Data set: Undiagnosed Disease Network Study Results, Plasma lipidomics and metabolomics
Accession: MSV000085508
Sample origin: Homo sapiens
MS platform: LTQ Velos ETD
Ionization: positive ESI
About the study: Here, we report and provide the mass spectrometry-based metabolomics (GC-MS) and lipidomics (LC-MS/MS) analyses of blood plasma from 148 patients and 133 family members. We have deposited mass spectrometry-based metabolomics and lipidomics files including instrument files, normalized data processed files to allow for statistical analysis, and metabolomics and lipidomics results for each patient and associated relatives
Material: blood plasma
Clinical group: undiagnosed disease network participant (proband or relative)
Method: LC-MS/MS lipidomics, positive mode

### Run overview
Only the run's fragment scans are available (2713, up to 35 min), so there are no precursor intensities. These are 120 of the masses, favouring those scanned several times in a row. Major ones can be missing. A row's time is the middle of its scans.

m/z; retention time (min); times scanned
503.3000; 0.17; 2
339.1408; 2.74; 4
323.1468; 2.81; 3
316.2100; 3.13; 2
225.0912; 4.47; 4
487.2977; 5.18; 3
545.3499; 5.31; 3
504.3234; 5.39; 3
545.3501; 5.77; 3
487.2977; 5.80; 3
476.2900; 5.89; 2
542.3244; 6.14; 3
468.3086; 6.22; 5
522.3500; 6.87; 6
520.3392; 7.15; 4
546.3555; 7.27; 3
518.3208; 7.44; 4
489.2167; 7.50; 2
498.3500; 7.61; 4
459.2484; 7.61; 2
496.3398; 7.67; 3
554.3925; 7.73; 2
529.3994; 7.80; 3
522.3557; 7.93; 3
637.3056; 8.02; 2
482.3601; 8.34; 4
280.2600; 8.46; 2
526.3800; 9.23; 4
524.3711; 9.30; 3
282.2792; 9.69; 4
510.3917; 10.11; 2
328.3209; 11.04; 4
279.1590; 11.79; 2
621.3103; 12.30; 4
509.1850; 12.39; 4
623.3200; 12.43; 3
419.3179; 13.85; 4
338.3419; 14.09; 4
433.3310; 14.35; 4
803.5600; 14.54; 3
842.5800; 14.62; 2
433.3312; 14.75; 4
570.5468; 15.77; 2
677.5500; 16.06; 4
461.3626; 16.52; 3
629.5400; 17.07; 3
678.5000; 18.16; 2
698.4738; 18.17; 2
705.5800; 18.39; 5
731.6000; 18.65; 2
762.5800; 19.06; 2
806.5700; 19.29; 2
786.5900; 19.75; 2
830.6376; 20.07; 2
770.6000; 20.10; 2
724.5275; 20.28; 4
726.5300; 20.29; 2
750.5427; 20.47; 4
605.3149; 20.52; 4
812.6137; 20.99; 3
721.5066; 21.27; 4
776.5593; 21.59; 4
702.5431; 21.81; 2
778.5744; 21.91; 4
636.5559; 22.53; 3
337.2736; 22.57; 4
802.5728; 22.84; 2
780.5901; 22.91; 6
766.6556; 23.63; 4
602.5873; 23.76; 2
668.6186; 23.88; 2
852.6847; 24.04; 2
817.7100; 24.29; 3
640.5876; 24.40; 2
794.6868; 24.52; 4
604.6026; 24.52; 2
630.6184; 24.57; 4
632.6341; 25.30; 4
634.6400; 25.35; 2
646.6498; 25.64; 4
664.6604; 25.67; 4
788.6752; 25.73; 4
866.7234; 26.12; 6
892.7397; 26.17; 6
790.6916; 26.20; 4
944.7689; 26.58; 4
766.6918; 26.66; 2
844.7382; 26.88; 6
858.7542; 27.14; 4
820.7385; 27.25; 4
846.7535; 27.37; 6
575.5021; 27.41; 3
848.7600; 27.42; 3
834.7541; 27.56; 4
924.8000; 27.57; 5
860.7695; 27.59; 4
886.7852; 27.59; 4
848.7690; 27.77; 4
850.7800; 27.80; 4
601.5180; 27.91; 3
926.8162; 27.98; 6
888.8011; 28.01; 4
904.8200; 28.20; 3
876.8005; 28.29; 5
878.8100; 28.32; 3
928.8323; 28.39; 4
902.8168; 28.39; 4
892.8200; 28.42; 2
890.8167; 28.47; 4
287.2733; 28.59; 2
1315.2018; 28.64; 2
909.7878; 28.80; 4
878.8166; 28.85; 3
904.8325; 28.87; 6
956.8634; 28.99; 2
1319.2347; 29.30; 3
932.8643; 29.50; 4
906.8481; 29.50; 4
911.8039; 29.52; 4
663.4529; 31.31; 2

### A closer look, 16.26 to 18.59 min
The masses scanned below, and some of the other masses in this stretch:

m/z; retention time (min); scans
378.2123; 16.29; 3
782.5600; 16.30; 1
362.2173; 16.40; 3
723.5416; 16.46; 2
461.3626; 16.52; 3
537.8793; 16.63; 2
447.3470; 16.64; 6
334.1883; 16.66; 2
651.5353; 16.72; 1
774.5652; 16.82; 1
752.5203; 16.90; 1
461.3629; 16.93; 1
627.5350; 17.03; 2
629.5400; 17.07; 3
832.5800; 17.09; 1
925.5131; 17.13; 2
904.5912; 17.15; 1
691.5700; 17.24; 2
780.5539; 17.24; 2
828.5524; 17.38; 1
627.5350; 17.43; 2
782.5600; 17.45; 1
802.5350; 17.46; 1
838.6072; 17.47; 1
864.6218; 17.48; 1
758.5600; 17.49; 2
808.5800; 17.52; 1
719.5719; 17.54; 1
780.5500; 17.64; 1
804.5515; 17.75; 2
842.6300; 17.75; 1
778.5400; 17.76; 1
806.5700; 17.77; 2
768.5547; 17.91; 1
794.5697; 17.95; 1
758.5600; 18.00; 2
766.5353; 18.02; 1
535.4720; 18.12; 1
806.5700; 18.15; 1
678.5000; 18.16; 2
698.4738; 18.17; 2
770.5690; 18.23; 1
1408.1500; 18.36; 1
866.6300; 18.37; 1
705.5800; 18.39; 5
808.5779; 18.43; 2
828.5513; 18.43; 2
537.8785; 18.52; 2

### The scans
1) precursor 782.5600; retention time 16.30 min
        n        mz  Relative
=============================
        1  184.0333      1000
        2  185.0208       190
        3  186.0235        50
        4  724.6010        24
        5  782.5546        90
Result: Best ion formula, uncertain: C44H79NO8P+. What was isolated is the M+2 isotope of that ion.

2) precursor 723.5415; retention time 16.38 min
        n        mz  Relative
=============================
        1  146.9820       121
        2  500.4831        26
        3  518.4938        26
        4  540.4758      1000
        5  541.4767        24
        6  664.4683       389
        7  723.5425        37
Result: A weak lead: SM 34:2;O2, C39H77N2O6P, [M+Na]+.
Annotated peaks:
- 146.9820 C2H5NaO4P+
- 664.4683 C36H68NNaO6P+ (C3H9N lost)
- 723.5425 C39H77N2NaO6P+ precursor

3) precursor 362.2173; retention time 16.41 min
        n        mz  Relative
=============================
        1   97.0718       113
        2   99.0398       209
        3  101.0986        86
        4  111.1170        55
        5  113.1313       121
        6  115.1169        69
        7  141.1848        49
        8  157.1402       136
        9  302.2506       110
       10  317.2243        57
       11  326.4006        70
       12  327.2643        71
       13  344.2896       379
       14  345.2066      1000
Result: Ion formula C17H32NO7+; adduct and structure open. A better scan would help confirm this. Much of the strong signal is not assigned to this ion.

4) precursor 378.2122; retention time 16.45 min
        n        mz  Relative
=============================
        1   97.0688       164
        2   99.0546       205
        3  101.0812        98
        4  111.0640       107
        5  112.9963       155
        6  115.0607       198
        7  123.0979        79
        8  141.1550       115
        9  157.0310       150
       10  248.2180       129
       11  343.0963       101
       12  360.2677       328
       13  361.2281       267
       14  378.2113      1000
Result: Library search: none. Formula: undetermined.

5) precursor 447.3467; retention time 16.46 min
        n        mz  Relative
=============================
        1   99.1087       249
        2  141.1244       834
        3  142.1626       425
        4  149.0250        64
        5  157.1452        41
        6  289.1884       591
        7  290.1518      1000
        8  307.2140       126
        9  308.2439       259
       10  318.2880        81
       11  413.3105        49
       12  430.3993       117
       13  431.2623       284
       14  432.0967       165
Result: Best ion formula, uncertain: C28H47O4+. Much of the strong signal is not assigned to this ion.

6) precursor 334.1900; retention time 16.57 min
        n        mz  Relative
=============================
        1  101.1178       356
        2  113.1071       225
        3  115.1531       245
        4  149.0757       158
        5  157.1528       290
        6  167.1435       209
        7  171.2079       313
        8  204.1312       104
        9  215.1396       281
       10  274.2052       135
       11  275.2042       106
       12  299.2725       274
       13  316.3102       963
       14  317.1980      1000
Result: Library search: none. Formula: undetermined. Fragments with one fitting formula: 167.1435 C11H19O+, 113.1071 C6H13N2+.

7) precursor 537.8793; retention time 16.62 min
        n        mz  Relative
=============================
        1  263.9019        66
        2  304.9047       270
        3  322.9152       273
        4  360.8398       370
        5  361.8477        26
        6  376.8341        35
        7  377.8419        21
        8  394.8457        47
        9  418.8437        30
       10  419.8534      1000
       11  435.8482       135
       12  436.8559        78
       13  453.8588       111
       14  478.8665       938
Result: Reads as inorganic or metal-containing ion.

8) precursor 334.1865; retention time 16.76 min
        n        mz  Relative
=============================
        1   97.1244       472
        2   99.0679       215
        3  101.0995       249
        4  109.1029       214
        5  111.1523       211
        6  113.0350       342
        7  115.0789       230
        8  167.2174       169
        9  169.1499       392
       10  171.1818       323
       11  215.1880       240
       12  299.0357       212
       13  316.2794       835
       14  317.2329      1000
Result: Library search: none. Formula: undetermined. Fragments with one fitting formula: 113.0350 C4H5N2O2+.

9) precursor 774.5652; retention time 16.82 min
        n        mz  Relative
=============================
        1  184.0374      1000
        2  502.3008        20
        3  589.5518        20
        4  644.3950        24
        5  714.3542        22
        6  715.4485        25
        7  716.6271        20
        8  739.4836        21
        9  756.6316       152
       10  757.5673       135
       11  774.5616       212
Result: Best ion formula, uncertain: C42H81NO9P+. Class: Glycerophospholipids. A better scan would help confirm this.
Annotated peaks:
- 184.0374 C4H11NO5P+
- 774.5616 C42H81NO9P+ precursor

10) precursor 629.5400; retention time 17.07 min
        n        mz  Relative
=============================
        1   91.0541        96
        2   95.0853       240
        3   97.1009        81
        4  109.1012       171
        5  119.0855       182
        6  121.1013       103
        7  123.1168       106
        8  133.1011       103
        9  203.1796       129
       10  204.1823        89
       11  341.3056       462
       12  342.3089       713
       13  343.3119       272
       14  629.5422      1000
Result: Best ion formula, uncertain: C41H71O4+. What was isolated is the M+2 isotope of that ion.

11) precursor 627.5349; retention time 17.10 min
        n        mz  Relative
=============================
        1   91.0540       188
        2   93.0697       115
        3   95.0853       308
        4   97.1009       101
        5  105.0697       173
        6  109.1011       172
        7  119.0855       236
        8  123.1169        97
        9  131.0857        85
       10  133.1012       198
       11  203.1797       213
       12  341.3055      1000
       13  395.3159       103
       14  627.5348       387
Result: Best ion formula, uncertain: C41H71O4+.
Annotated peaks:
- 91.0540 C7H7+
- 93.0697 C7H9+
- 95.0853 C7H11+
- 97.1009 C7H13+
- 105.0697 C8H9+
- 109.1011 C8H13+
- 119.0855 C9H11+
- 123.1169 C9H15+
- 131.0857 C10H11+
- 133.1012 C10H13+
- 203.1797 C15H23+
- 341.3055 C21H41O3+
- 395.3159 C24H43O4+
- 627.5348 C41H71O4+ precursor

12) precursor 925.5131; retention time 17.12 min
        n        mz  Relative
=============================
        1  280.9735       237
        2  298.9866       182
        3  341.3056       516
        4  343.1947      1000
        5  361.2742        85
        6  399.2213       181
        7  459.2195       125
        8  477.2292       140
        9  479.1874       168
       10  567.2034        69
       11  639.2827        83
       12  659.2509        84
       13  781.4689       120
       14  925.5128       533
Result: Best ion formula, uncertain: C48H77O17+. A better scan would help confirm this.

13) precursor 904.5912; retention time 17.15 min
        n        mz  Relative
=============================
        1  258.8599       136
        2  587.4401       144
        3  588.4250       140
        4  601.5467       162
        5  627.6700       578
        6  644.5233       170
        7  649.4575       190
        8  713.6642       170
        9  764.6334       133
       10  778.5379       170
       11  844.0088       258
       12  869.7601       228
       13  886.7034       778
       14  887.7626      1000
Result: Best ion formula, uncertain: C47H87NO13P+.

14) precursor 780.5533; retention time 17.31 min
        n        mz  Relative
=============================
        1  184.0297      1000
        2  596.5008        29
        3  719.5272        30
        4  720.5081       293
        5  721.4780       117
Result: Best ion formula, uncertain: C44H79NO8P+. A better scan would help confirm this.

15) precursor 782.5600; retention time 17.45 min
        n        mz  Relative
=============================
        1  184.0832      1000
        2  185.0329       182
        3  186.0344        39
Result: Best ion formula, uncertain: C44H79NO8P+. What was isolated is the M+2 isotope of that ion.

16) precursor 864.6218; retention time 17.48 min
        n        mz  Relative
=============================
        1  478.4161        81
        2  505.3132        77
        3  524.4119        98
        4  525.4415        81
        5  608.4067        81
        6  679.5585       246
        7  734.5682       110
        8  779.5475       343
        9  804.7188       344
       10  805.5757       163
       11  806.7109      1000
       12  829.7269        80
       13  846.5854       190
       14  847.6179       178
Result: Best ion formula, uncertain: C46H90NO11S+. A better scan would help confirm this.

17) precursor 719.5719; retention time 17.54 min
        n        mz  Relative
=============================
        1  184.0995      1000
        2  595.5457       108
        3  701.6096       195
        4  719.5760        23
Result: A weak lead: SM 34:1;O3, C39H79N2O7P, [M+H]+. A better scan would help confirm this.
Annotated peaks:
- 184.0995 C12H12N2+•
- 719.5760 C39H80N2O7P+ precursor

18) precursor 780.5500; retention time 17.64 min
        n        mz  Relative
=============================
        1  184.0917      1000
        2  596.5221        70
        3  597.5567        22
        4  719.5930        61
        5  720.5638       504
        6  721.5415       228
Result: Best ion formula, uncertain: C44H79NO8P+. A better scan would help confirm this. Much of the strong signal is not assigned to this ion.

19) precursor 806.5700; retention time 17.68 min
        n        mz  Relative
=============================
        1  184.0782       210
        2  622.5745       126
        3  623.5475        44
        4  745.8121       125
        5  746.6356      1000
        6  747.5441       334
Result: Best ion formula, uncertain: C46H81NO8P+. A better scan would help confirm this. Much of the strong signal is not assigned to this ion.

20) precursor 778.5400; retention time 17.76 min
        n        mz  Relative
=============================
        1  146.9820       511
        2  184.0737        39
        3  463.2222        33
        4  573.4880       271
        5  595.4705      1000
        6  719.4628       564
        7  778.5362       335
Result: Best ion formula, uncertain: C42H78NNaO8P+.
Annotated peaks:
- 146.9820 C2H5NaO4P+
- 719.4628 C39H69NaO8P+ (C3H9N lost)
- 778.5362 C42H78NNaO8P+ precursor

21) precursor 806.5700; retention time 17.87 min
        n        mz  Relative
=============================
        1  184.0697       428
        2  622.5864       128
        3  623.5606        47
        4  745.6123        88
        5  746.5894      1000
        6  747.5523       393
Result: Best ion formula, uncertain: C46H81NO8P+. A better scan would help confirm this.

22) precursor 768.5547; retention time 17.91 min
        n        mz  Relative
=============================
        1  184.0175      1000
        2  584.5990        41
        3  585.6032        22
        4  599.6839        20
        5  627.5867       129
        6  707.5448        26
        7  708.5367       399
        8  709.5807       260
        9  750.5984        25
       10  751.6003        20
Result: Best ion formula, uncertain: C43H79NO8P+. A better scan would help confirm this.

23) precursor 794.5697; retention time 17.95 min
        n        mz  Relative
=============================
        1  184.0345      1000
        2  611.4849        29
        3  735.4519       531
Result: Best ion formula, uncertain: C45H81NO8P+. A better scan would help confirm this.

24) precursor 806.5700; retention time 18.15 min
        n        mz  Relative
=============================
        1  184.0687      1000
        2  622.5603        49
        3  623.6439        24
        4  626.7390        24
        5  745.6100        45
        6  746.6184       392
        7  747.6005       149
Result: Ion formula C46H81NO8P+; adduct and structure open. Much of the strong signal is not assigned to this ion.

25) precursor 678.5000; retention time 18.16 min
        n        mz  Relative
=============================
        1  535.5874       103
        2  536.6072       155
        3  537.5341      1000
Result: Reads as inorganic or metal-containing ion. A better scan would help confirm this.

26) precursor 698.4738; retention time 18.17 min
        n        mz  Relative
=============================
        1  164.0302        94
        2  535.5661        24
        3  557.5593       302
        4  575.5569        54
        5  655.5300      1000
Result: Ion formula C36H70NNaO8P+; adduct and structure open. A better scan would help confirm this. Much of the strong signal is not assigned to this ion.

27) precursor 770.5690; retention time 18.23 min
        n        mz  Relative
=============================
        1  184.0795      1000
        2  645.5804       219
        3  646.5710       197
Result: Best ion formula, uncertain: C43H81NO8P+. Much of the strong signal is not assigned to this ion.

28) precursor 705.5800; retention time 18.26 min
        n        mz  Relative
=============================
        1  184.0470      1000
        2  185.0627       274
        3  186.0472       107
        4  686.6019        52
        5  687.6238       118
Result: Best ion formula, uncertain: C40H82O7P+. A better scan would help confirm this. Much of the strong signal is not assigned to this ion.

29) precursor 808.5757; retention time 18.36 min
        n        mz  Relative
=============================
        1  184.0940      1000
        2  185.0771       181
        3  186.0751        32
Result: Best ion formula, uncertain: C46H81NO8P+. What was isolated is the M+2 isotope of that ion.

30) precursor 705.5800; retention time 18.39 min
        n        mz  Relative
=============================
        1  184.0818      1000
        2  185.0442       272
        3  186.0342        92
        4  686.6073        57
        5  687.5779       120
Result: Best ion formula, uncertain: C40H82O7P+. A better scan would help confirm this. Much of the strong signal is not assigned to this ion.

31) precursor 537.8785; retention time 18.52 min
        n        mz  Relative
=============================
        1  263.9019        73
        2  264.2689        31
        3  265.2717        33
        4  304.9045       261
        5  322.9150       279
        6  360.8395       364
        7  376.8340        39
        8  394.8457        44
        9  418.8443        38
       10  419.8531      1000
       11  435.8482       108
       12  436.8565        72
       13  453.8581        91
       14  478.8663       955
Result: Reads as inorganic or metal-containing ion.

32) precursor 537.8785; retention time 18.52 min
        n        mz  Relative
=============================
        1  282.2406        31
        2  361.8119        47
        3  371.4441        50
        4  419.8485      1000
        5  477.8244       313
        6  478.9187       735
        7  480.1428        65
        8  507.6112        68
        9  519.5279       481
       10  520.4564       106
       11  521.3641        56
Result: Reads as inorganic or metal-containing ion.

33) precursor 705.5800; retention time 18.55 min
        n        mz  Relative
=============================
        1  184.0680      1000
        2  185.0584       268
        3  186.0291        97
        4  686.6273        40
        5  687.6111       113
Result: Best ion formula, uncertain: C40H82O7P+. A better scan would help confirm this. Much of the strong signal is not assigned to this ion.

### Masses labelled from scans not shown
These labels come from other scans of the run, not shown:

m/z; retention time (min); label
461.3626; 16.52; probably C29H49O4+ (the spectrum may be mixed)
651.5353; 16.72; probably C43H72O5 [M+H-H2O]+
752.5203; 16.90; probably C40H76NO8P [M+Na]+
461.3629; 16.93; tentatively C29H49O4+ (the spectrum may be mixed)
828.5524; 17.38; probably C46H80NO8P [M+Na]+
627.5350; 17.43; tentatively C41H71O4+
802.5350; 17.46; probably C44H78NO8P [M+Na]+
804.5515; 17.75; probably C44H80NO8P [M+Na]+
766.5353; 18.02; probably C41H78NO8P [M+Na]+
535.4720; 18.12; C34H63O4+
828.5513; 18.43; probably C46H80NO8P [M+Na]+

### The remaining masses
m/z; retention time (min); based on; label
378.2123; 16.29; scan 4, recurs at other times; unknown (perhaps background, or a peak's tail)
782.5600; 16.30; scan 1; perhaps an isotope peak of C44H79NO8P+
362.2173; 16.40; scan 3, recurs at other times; probably C17H32NO7+ (the spectrum may be mixed) (perhaps background, or a peak's tail)
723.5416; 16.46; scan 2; tentatively SM 34:2;O2, C39H77N2O6P [M+Na]+
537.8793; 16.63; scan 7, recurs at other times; probably an inorganic or metal-containing ion (perhaps background, or a peak's tail)
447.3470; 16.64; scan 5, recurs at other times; tentatively C28H47O4+ (the spectrum may be mixed) (perhaps background, or a peak's tail)
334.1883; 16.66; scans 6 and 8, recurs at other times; unknown (perhaps background, or a peak's tail)
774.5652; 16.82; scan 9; tentatively C42H81NO9P+
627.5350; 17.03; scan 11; tentatively C41H71O4+
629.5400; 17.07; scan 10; perhaps an isotope peak of C41H71O4+
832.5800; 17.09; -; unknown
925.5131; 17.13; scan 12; tentatively C48H77O17+
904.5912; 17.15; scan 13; tentatively C47H87NO13P+
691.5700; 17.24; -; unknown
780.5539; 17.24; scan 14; tentatively C44H79NO8P+
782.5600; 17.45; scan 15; perhaps an isotope peak of C44H79NO8P+
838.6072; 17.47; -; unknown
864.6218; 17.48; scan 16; tentatively C46H90NO11S+
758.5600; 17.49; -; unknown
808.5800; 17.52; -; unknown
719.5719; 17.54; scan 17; tentatively SM 34:1;O3, C39H79N2O7P [M+H]+
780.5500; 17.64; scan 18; tentatively C44H79NO8P+ (the spectrum may be mixed)
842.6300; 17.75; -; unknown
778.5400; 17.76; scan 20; tentatively C42H78NNaO8P+
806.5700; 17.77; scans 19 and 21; tentatively C46H81NO8P+ (the spectrum may be mixed)
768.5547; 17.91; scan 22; tentatively C43H79NO8P+
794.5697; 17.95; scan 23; tentatively C45H81NO8P+
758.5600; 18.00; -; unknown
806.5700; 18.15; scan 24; probably C46H81NO8P+ (the spectrum may be mixed)
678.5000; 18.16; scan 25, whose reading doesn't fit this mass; unknown
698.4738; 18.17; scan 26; probably C36H70NNaO8P+ (the spectrum may be mixed)
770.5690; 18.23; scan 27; tentatively C43H81NO8P+ (the spectrum may be mixed)
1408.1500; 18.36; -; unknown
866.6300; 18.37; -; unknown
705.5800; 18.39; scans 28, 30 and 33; tentatively C40H82O7P+ (the spectrum may be mixed)
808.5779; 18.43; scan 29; perhaps an isotope peak of C46H81NO8P+
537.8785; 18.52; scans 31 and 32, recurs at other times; probably an inorganic or metal-containing ion (perhaps background, or a peak's tail)